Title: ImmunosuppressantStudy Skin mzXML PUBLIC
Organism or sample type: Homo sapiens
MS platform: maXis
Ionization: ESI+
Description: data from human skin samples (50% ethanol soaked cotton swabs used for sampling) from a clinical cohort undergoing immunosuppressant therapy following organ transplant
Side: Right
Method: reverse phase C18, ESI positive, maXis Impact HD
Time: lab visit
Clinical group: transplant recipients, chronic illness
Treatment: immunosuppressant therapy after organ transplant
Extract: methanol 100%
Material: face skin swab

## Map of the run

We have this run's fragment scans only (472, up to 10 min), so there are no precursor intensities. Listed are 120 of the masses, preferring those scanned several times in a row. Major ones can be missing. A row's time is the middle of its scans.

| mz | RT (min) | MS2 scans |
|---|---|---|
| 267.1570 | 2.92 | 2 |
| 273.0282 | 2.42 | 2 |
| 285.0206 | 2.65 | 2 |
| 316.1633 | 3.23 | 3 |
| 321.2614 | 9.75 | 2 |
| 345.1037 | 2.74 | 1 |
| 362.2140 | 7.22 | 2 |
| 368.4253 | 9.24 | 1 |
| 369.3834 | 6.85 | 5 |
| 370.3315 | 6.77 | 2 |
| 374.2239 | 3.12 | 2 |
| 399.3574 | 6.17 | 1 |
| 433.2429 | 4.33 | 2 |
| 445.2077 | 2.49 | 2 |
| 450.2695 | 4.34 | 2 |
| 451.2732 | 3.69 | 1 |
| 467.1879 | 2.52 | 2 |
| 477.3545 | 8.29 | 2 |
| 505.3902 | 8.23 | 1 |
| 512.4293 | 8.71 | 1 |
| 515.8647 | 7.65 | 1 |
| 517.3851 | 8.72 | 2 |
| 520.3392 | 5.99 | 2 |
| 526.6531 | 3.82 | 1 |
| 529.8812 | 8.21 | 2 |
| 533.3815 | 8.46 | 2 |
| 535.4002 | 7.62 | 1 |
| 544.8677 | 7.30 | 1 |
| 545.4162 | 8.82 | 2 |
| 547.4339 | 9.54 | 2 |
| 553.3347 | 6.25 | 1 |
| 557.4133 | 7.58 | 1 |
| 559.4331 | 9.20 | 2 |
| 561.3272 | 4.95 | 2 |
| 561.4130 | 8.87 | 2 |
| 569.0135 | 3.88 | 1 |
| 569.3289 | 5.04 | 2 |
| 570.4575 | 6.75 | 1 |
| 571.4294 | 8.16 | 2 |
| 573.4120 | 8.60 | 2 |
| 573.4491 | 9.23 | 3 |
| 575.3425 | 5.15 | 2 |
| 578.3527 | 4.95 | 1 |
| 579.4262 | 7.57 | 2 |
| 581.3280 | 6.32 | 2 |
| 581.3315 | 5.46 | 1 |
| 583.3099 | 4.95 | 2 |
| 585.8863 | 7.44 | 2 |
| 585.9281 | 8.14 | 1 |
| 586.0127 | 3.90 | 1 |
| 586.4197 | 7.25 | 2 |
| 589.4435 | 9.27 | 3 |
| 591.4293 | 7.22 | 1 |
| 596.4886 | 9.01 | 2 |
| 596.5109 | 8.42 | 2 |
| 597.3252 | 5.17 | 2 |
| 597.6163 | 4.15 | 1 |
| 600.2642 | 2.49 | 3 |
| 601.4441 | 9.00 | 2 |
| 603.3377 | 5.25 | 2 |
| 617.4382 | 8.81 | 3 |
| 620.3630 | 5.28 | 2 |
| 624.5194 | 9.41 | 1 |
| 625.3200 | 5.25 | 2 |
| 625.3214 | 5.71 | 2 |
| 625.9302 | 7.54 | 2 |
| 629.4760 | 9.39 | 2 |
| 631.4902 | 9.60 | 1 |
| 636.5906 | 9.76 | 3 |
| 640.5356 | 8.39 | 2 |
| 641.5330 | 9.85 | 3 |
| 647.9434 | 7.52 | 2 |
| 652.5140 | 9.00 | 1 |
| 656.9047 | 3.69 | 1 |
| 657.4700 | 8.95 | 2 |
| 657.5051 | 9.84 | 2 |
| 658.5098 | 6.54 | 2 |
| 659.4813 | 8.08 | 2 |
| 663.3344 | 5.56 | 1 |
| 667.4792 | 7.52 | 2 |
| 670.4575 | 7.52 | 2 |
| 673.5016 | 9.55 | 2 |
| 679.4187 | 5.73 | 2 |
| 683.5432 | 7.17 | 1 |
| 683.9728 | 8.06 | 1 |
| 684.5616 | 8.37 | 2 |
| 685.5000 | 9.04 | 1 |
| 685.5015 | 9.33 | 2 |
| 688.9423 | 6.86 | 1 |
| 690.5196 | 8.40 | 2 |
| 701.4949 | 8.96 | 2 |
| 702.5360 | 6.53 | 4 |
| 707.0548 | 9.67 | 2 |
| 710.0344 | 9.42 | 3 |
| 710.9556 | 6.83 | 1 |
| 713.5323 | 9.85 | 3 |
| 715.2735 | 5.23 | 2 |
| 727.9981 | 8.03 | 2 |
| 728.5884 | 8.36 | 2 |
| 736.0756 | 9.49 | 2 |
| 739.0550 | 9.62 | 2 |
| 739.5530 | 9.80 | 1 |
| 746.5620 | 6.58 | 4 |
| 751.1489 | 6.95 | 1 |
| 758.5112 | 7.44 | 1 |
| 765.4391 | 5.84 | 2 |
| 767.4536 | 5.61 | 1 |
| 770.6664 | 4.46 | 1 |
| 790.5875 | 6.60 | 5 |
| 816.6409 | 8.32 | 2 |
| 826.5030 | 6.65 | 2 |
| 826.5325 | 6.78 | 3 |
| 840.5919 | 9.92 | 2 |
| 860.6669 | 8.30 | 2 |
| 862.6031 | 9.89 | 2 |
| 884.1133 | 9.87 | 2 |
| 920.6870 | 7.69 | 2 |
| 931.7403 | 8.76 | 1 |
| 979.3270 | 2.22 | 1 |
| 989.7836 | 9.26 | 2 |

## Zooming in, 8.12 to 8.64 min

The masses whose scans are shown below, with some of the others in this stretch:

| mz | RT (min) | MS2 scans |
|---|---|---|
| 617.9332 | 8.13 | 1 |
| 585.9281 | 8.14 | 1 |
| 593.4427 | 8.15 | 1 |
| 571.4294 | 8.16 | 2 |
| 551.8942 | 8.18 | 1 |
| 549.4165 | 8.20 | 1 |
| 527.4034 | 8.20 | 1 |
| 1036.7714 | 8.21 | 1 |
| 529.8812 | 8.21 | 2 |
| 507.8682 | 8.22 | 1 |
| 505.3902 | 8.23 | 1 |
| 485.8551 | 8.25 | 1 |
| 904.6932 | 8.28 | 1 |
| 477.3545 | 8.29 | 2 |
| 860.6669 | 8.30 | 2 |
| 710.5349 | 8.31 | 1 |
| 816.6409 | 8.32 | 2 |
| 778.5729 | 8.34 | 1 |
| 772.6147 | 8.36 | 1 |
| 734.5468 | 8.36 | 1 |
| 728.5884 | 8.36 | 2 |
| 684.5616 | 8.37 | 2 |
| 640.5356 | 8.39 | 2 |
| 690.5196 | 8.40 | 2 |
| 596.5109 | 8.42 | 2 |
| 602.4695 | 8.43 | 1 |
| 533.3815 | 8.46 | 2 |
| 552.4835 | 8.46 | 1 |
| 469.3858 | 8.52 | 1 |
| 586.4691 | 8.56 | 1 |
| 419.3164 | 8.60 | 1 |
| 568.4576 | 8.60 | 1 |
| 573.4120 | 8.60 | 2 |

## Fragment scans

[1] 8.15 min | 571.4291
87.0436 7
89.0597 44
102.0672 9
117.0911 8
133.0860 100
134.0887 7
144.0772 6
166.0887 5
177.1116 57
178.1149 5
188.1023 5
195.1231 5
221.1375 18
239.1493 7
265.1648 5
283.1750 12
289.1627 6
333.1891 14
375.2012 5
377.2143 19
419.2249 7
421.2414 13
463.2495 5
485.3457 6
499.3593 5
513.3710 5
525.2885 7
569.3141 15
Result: Small ions: 89.0597 C4H9O2+, 87.0436 C4H7O2+. Often a marker: 89.0597 (polyethylene glycol unit); isomers are possible.

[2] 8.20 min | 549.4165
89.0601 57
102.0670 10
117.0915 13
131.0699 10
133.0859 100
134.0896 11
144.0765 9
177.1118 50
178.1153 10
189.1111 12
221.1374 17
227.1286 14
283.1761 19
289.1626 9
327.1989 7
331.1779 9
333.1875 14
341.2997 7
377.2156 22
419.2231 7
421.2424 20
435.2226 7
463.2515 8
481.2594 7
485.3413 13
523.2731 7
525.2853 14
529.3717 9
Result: Tentative composition C33H57O6+. This scan alone may not settle the call. Estimated probability 0.80.
Assigned peaks:
227.1286: C12H19O4+
189.1111: C9H17O4+
131.0699: C6H11O3+
117.0915: C6H13O2+

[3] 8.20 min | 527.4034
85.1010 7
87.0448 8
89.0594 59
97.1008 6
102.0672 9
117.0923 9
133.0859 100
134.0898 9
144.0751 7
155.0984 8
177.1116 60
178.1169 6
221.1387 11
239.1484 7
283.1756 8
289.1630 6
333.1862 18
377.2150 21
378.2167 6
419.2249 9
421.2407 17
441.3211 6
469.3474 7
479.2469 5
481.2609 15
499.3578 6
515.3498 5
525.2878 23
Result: Small ions: 97.1008 C7H13+, 89.0594 C4H9O2+, 87.0448 C4H7O2+, 85.1010 C6H13+. Often a marker: 89.0594 (polyethylene glycol unit); isomers are possible.

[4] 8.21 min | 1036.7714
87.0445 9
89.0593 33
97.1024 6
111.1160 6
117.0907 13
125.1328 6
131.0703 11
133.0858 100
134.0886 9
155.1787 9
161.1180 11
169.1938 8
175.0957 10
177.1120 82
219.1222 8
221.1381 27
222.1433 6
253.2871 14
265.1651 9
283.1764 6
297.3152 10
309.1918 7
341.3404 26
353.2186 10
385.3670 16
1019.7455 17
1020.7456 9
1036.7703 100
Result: Tentatively CCCCCCCCCCCCCCCCCCOCCOCCOCCOCCOCCOCCOCCOCCOCCOCCOCCOCCOCCOCCOCCOCCOCCO or a related isomer (C52H106O18, [M+NH4]+). This scan alone may not settle the call. Estimated probability 0.51.
Assigned peaks:
1036.7703: precursor
1020.7456: C51H106NO18+ loss of CH4
1019.7455: C52H107O18+ loss of NH3
385.3670: C24H49O3+
353.2186: C16H33O8+
341.3404: C22H45O2+
309.1918: C14H29O7+
297.3152: C20H41O+
283.1764: C12H27O7+
265.1651: C12H25O6+
219.1222: C10H19O5+
175.0957: C8H15O4+
161.1180: C8H17O3+
155.1787: C11H23+
131.0703: C6H11O3+
125.1328: C9H17+
117.0907: C6H13O2+
111.1160: C8H15+
89.0593: C4H9O2+
87.0445: C4H7O2+
Ranked candidates for C52H106O18 [M+NH4]+:
CCCCCCCCCCCCCCCCCCOCCOCCOCCOCCOCCOCCOCCOCCOCCOCCOCCOCCOCCOCCOCCOCCOCCO (24%)
not listed (76%)

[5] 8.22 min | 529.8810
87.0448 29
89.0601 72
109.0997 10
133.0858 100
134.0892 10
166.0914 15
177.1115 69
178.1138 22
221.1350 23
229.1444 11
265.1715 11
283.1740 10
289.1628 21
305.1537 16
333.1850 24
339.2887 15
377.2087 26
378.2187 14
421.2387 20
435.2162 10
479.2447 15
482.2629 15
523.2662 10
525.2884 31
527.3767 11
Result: Small ions: 89.0601 C4H9O2+, 87.0448 C4H7O2+. Often a marker: 89.0601 (polyethylene glycol unit); isomers are possible.

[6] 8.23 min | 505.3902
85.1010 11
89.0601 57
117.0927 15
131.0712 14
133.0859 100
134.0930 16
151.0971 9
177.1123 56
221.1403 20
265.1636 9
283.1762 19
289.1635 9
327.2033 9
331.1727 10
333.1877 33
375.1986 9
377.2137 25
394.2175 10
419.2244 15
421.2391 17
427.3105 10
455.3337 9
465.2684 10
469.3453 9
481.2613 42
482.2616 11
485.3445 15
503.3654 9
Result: Small ions: 131.0712 C6H11O3+, 89.0601 C4H9O2+, 85.1010 C6H13+. Often a marker: 89.0601 (polyethylene glycol unit); isomers are possible.

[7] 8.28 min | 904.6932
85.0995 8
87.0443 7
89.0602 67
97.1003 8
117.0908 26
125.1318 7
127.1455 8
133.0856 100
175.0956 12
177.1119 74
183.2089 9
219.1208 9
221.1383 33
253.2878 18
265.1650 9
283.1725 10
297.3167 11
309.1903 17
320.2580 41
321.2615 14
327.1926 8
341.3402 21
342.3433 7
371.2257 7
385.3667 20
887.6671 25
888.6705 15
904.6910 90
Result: Tentative composition C46H98NO15+. Estimated probability 0.78.
Assigned peaks:
904.6910: precursor
887.6671: C46H95O15+ loss of NH3
385.3667: C24H49O3+
371.2257: C16H35O9+
341.3402: C22H45O2+
320.2580: C20H34NO2+
309.1903: C14H29O7+
297.3167: C20H41O+
265.1650: C12H25O6+
253.2878: C18H37+
175.0956: C8H15O4+
125.1318: C9H17+
117.0908: C6H13O2+
97.1003: C7H13+
89.0602: C4H9O2+
87.0443: C4H7O2+

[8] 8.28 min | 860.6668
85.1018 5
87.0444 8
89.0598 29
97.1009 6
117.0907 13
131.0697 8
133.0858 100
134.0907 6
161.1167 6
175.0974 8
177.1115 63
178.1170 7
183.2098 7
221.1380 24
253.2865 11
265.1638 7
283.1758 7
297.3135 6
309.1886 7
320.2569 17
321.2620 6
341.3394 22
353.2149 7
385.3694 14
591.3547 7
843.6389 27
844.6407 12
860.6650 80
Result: C44H94NO14+; most likely C44H90O14 as [M+NH4]+. No structure assigned. Estimated probability 0.74.
Assigned peaks:
860.6650: precursor
843.6389: C44H91O14+ loss of NH3
385.3694: C24H49O3+
341.3394: C22H45O2+
320.2569: C20H34NO2+
297.3135: C20H41O+
283.1758: C12H27O7+
265.1638: C12H25O6+
183.2098: C13H27+
175.0974: C8H15O4+
161.1167: C8H17O3+
131.0697: C6H11O3+
117.0907: C6H13O2+
97.1009: C7H13+
89.0598: C4H9O2+
87.0444: C4H7O2+
85.1018: C6H13+
Ranked candidates for C44H90O14 [M+NH4]+:
CCCCCCCCCCCCCCCCCCOCCOCCOCCOCCOCCOCCOCCOCCOCCOCCOCCOCCOCCO (33%)
not listed (67%)

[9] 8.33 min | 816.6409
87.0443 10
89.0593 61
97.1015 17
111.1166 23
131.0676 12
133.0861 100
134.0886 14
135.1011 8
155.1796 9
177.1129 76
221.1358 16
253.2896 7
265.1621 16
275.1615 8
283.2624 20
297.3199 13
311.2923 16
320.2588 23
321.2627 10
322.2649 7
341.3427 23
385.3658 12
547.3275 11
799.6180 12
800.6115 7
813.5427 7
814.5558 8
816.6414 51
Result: Composition C42H90NO13+; not identified further. Estimated probability 0.94.
Assigned peaks:
816.6414: precursor
800.6115: C41H86NO13+ loss of CH4
799.6180: C42H87O13+ loss of NH3
385.3658: C24H49O3+
341.3427: C22H45O2+
320.2588: C20H34NO2+
283.2624: C18H35O2+
253.2896: C18H37+
155.1796: C11H23+
135.1011: C6H15O3+
111.1166: C8H15+
97.1015: C7H13+
89.0593: C4H9O2+
87.0443: C4H7O2+

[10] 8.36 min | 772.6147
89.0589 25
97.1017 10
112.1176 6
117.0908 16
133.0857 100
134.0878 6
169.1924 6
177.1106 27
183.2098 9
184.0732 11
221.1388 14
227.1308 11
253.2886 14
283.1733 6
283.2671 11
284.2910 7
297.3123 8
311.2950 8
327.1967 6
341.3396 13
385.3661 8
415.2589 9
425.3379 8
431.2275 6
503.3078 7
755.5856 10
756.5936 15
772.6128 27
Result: C40H86NO12+; most likely C40H82O12 as [M+NH4]+. No structure assigned. Estimated probability 0.74.
Assigned peaks:
772.6128: precursor
755.5856: C40H83O12+ loss of NH3
503.3078: C22H47O12+
385.3661: C24H49O3+
341.3396: C22H45O2+
327.1967: C21H27O3+
311.2950: C20H39O2+
253.2886: C18H37+
227.1308: C15H17NO+•
183.2098: C13H27+
117.0908: C6H13O2+
97.1017: C7H13+
89.0589: C4H9O2+
Ranked candidates for C40H82O12 [M+NH4]+:
CCCCCCCCCCCCCCCCCCOCCOCCOCCOCCOCCOCCOCCOCCOCCOCCOCCO (39%)
CCCCCCCCCCCCCCCCOCCOC(CC)COCCOCCOCCOCCOCCOCCOCCOCCOCCO (5%)
not listed (56%)

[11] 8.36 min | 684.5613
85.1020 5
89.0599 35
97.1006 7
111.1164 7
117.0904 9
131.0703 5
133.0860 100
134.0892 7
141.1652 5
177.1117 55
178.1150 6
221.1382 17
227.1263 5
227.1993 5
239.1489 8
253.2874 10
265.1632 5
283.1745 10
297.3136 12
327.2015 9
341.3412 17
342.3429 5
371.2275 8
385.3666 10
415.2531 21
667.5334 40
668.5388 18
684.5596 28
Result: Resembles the [M+NH4]+ spectrum of Polidocanol (CCCCCCCCCCCCOCCOCCOCCOCCOCCOCCOCCOCCOCCO, m/z 600.4681); the precursor differs by +C6H12. Ion C36H78NO10+, neutral C36H74O10. The formula is firmer than the structure.
Assigned peaks:
684.5596: precursor
667.5334: C36H75O10+ loss of NH3
415.2531: C18H39O10+
371.2275: C16H35O9+
341.3412: C22H45O2+
327.2015: C14H31O8+
297.3136: C20H41O+
283.1745: C12H27O7+
265.1632: C12H25O6+
239.1489: C10H23O6+
131.0703: C6H11O3+
117.0904: C6H13O2+
111.1164: C8H15+
97.1006: C7H13+
85.1020: C6H13+

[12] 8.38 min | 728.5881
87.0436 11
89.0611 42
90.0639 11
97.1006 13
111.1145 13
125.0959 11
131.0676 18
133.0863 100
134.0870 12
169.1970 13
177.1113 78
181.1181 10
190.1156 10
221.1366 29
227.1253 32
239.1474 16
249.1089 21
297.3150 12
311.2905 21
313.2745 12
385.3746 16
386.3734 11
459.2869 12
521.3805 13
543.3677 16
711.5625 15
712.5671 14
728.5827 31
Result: Tentatively CCCCCCCCCCCCCCCCCCOCCOCCOCCOCCOCCOCCOCCOCCOCCOCCO or a related isomer (C38H78O11, [M+NH4]+).

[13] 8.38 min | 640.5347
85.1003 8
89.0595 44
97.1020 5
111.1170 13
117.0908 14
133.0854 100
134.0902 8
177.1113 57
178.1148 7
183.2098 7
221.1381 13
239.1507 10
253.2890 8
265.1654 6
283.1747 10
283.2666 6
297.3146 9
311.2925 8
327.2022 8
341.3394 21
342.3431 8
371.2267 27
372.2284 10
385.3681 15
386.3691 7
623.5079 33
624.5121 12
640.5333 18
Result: Tentatively CCCCCCCCCCCCCCCCCCOCCOCCOCCOCCOCCOCCOCCOCCO or a related isomer (C34H70O9, [M+NH4]+). Estimated probability 0.51.
Assigned peaks:
640.5333: precursor
623.5079: C34H71O9+ loss of NH3
371.2267: C16H35O9+
341.3394: C22H45O2+
327.2022: C14H31O8+
297.3146: C20H41O+
283.1747: C12H27O7+
265.1654: C12H25O6+
253.2890: C18H37+
183.2098: C13H27+
117.0908: C6H13O2+
111.1170: C8H15+
97.1020: C7H13+
85.1003: C6H13+

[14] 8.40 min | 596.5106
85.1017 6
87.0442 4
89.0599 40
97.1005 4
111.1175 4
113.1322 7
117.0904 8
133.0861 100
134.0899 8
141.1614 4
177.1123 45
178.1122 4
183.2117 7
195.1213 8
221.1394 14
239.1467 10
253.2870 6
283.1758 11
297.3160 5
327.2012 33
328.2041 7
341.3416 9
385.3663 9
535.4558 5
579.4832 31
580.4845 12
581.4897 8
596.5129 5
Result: Tentatively CCCCCCCCCCCCCCCCCCOCCOCCOCCOCCOCCOCCOCCO or a related isomer (C32H66O8, [M+NH4]+). Estimated probability 0.51.
Assigned peaks:
596.5129: precursor
579.4832: C32H67O8+ loss of NH3
535.4558: C30H63O7+ loss of C2H7NO
327.2012: C14H31O8+
297.3160: C20H41O+
283.1758: C12H27O7+
183.2117: C13H27+
117.0904: C6H13O2+
113.1322: C8H17+
111.1175: C8H15+
97.1005: C7H13+
87.0442: C4H7O2+
85.1017: C6H13+

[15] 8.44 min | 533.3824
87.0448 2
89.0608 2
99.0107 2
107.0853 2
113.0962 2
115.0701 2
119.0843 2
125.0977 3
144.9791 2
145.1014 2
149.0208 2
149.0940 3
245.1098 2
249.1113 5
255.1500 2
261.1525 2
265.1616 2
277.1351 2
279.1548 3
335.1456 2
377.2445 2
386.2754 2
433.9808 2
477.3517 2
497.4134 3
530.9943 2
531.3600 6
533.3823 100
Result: Tentative composition C30H54NaO6+. Another ion of the same compound would help confirm this.

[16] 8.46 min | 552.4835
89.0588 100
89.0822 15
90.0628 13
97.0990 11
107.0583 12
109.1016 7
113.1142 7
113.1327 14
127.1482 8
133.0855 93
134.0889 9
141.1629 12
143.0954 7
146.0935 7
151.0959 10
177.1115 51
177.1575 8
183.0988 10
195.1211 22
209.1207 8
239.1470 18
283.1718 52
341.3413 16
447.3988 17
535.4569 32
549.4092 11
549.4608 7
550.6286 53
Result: C30H66NO7+; most likely C30H62O7 as [M+NH4]+. No structure assigned. This scan alone may not settle the call. Estimated probability 0.80.
Assigned peaks:
535.4569: C30H63O7+ loss of NH3
151.0959: C6H15O4+
141.1629: C10H21+
127.1482: C9H19+
113.1327: C8H17+
109.1016: C8H13+
Ranked candidates for C30H62O7 [M+NH4]+:
CCCCCCCCCCCCCCCCCCOCCOCCOCCOCCOCCOCCO (35%)
not listed (65%)

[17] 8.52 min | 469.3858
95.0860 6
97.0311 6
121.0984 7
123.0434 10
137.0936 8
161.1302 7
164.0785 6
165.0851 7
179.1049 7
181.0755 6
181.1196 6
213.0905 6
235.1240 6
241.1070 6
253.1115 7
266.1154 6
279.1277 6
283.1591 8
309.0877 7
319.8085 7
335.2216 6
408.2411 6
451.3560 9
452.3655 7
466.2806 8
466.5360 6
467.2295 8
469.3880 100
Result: Tentative composition C26H54NaO5+. Another ion of the same compound would help confirm this.

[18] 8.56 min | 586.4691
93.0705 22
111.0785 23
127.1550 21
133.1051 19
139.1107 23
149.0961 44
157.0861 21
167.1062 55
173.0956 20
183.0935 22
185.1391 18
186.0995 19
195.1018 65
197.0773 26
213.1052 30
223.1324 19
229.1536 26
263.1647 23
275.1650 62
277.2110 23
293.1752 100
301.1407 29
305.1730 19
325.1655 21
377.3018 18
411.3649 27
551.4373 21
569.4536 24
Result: Small ions: 93.0705 C7H9+.

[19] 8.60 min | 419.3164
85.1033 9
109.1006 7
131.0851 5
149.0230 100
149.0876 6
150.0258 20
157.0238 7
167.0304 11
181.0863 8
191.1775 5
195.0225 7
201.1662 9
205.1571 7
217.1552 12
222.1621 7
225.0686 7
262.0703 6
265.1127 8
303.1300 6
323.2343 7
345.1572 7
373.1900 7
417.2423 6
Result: C26H43O4+; most likely C26H42O4 as [M+H]+. No structure assigned. Estimated probability 0.83. Class: Benzene and substituted derivatives.
Assigned peaks:
181.0863: C10H13O3+
149.0230: C8H5O3+
131.0851: C10H11+
109.1006: C8H13+

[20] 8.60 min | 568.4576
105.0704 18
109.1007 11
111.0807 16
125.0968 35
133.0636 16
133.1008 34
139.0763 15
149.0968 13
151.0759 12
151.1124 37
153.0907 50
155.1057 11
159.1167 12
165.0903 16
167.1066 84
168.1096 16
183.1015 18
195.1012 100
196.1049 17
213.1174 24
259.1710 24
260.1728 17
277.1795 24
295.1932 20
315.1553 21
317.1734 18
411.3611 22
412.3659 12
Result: C33H62NO6+; most likely C33H58O6 as [M+NH4]+. No structure assigned. Estimated probability 0.79.
Assigned peaks:
295.1932: C20H25NO+•
277.1795: C17H25O3+
259.1710: C17H23O2+
195.1012: C11H15O3+
183.1015: C10H15O3+
167.1066: C10H15O2+
165.0903: C10H13O2+
159.1167: C12H15+
155.1057: C9H15O2+
153.0907: C9H13O2+
151.1124: C10H15O+
151.0759: C9H11O2+
149.0968: C10H13O+
139.0763: C8H11O2+
125.0968: C8H13O+
111.0807: C7H11O+
109.1007: C8H13+
105.0704: C8H9+

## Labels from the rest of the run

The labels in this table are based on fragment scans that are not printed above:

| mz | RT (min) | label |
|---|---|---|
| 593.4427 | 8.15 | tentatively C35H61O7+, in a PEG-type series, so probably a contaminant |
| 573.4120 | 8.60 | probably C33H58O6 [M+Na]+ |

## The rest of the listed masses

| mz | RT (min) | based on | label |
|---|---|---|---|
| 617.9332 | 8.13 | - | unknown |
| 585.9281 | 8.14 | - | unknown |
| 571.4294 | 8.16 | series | probably an ethoxylated polymer, one of a series with steps of C2H4O |
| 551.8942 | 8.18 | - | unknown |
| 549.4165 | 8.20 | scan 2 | tentatively C33H57O6+, in a PEG-type series, so probably a contaminant |
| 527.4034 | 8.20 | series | probably an ethoxylated polymer, one of a series with steps of C2H4O |
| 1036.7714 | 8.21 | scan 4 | tentatively CCCCCCCCCCCCCCCCCCOCCOCCOCCOCCOCCOCCOCCOCCOCCOCCOCCOCCOCCOCCOCCOCCOCCO or an isomer, C52H106O18 [M+NH4]+, usually a lab contaminant |
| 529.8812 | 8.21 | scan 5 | unknown |
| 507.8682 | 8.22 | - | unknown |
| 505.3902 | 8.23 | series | probably an ethoxylated polymer, one of a series with steps of C2H4O |
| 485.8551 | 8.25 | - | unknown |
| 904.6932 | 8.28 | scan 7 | tentatively C46H98NO15+, in a PEG-type series, so probably a contaminant |
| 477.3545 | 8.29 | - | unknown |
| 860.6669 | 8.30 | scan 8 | probably C44H90O14 [M+NH4]+, in a PEG-type series, so probably a contaminant |
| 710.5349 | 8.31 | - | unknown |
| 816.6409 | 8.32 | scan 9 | C42H90NO13+, in a PEG-type series, so probably a contaminant |
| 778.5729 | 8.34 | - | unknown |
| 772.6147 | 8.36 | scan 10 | probably C40H82O12 [M+NH4]+, in a PEG-type series, so probably a contaminant |
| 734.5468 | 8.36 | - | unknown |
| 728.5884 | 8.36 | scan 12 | tentatively CCCCCCCCCCCCCCCCCCOCCOCCOCCOCCOCCOCCOCCOCCOCCOCCO or an isomer, C38H78O11 [M+NH4]+, usually a lab contaminant |
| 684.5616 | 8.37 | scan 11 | probably C36H74O10 [M+NH4]+, in a PEG-type series, so probably a contaminant |
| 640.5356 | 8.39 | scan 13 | tentatively CCCCCCCCCCCCCCCCCCOCCOCCOCCOCCOCCOCCOCCOCCO or an isomer, C34H70O9 [M+NH4]+, usually a lab contaminant |
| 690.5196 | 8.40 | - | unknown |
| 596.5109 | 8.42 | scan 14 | tentatively CCCCCCCCCCCCCCCCCCOCCOCCOCCOCCOCCOCCOCCO or an isomer, C32H66O8 [M+NH4]+, usually a lab contaminant |
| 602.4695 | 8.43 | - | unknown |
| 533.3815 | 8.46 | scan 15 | tentatively C30H54NaO6+ |
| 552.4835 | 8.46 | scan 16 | probably C30H62O7 [M+NH4]+, in a PEG-type series, so probably a contaminant |
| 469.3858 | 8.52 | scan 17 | tentatively C26H54NaO5+ |
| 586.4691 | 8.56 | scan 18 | unknown |
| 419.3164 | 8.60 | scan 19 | probably C26H42O4 [M+H]+ |
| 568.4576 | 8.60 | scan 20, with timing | probably [M+NH4]+ of the molecule that gives 573.4120 (C33H58O6) |

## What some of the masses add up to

- At 8.60 min, 2 masses probably come from one molecule, C33H58O6: 573.4120 [M+Na]+ and 568.4576 [M+NH4]+.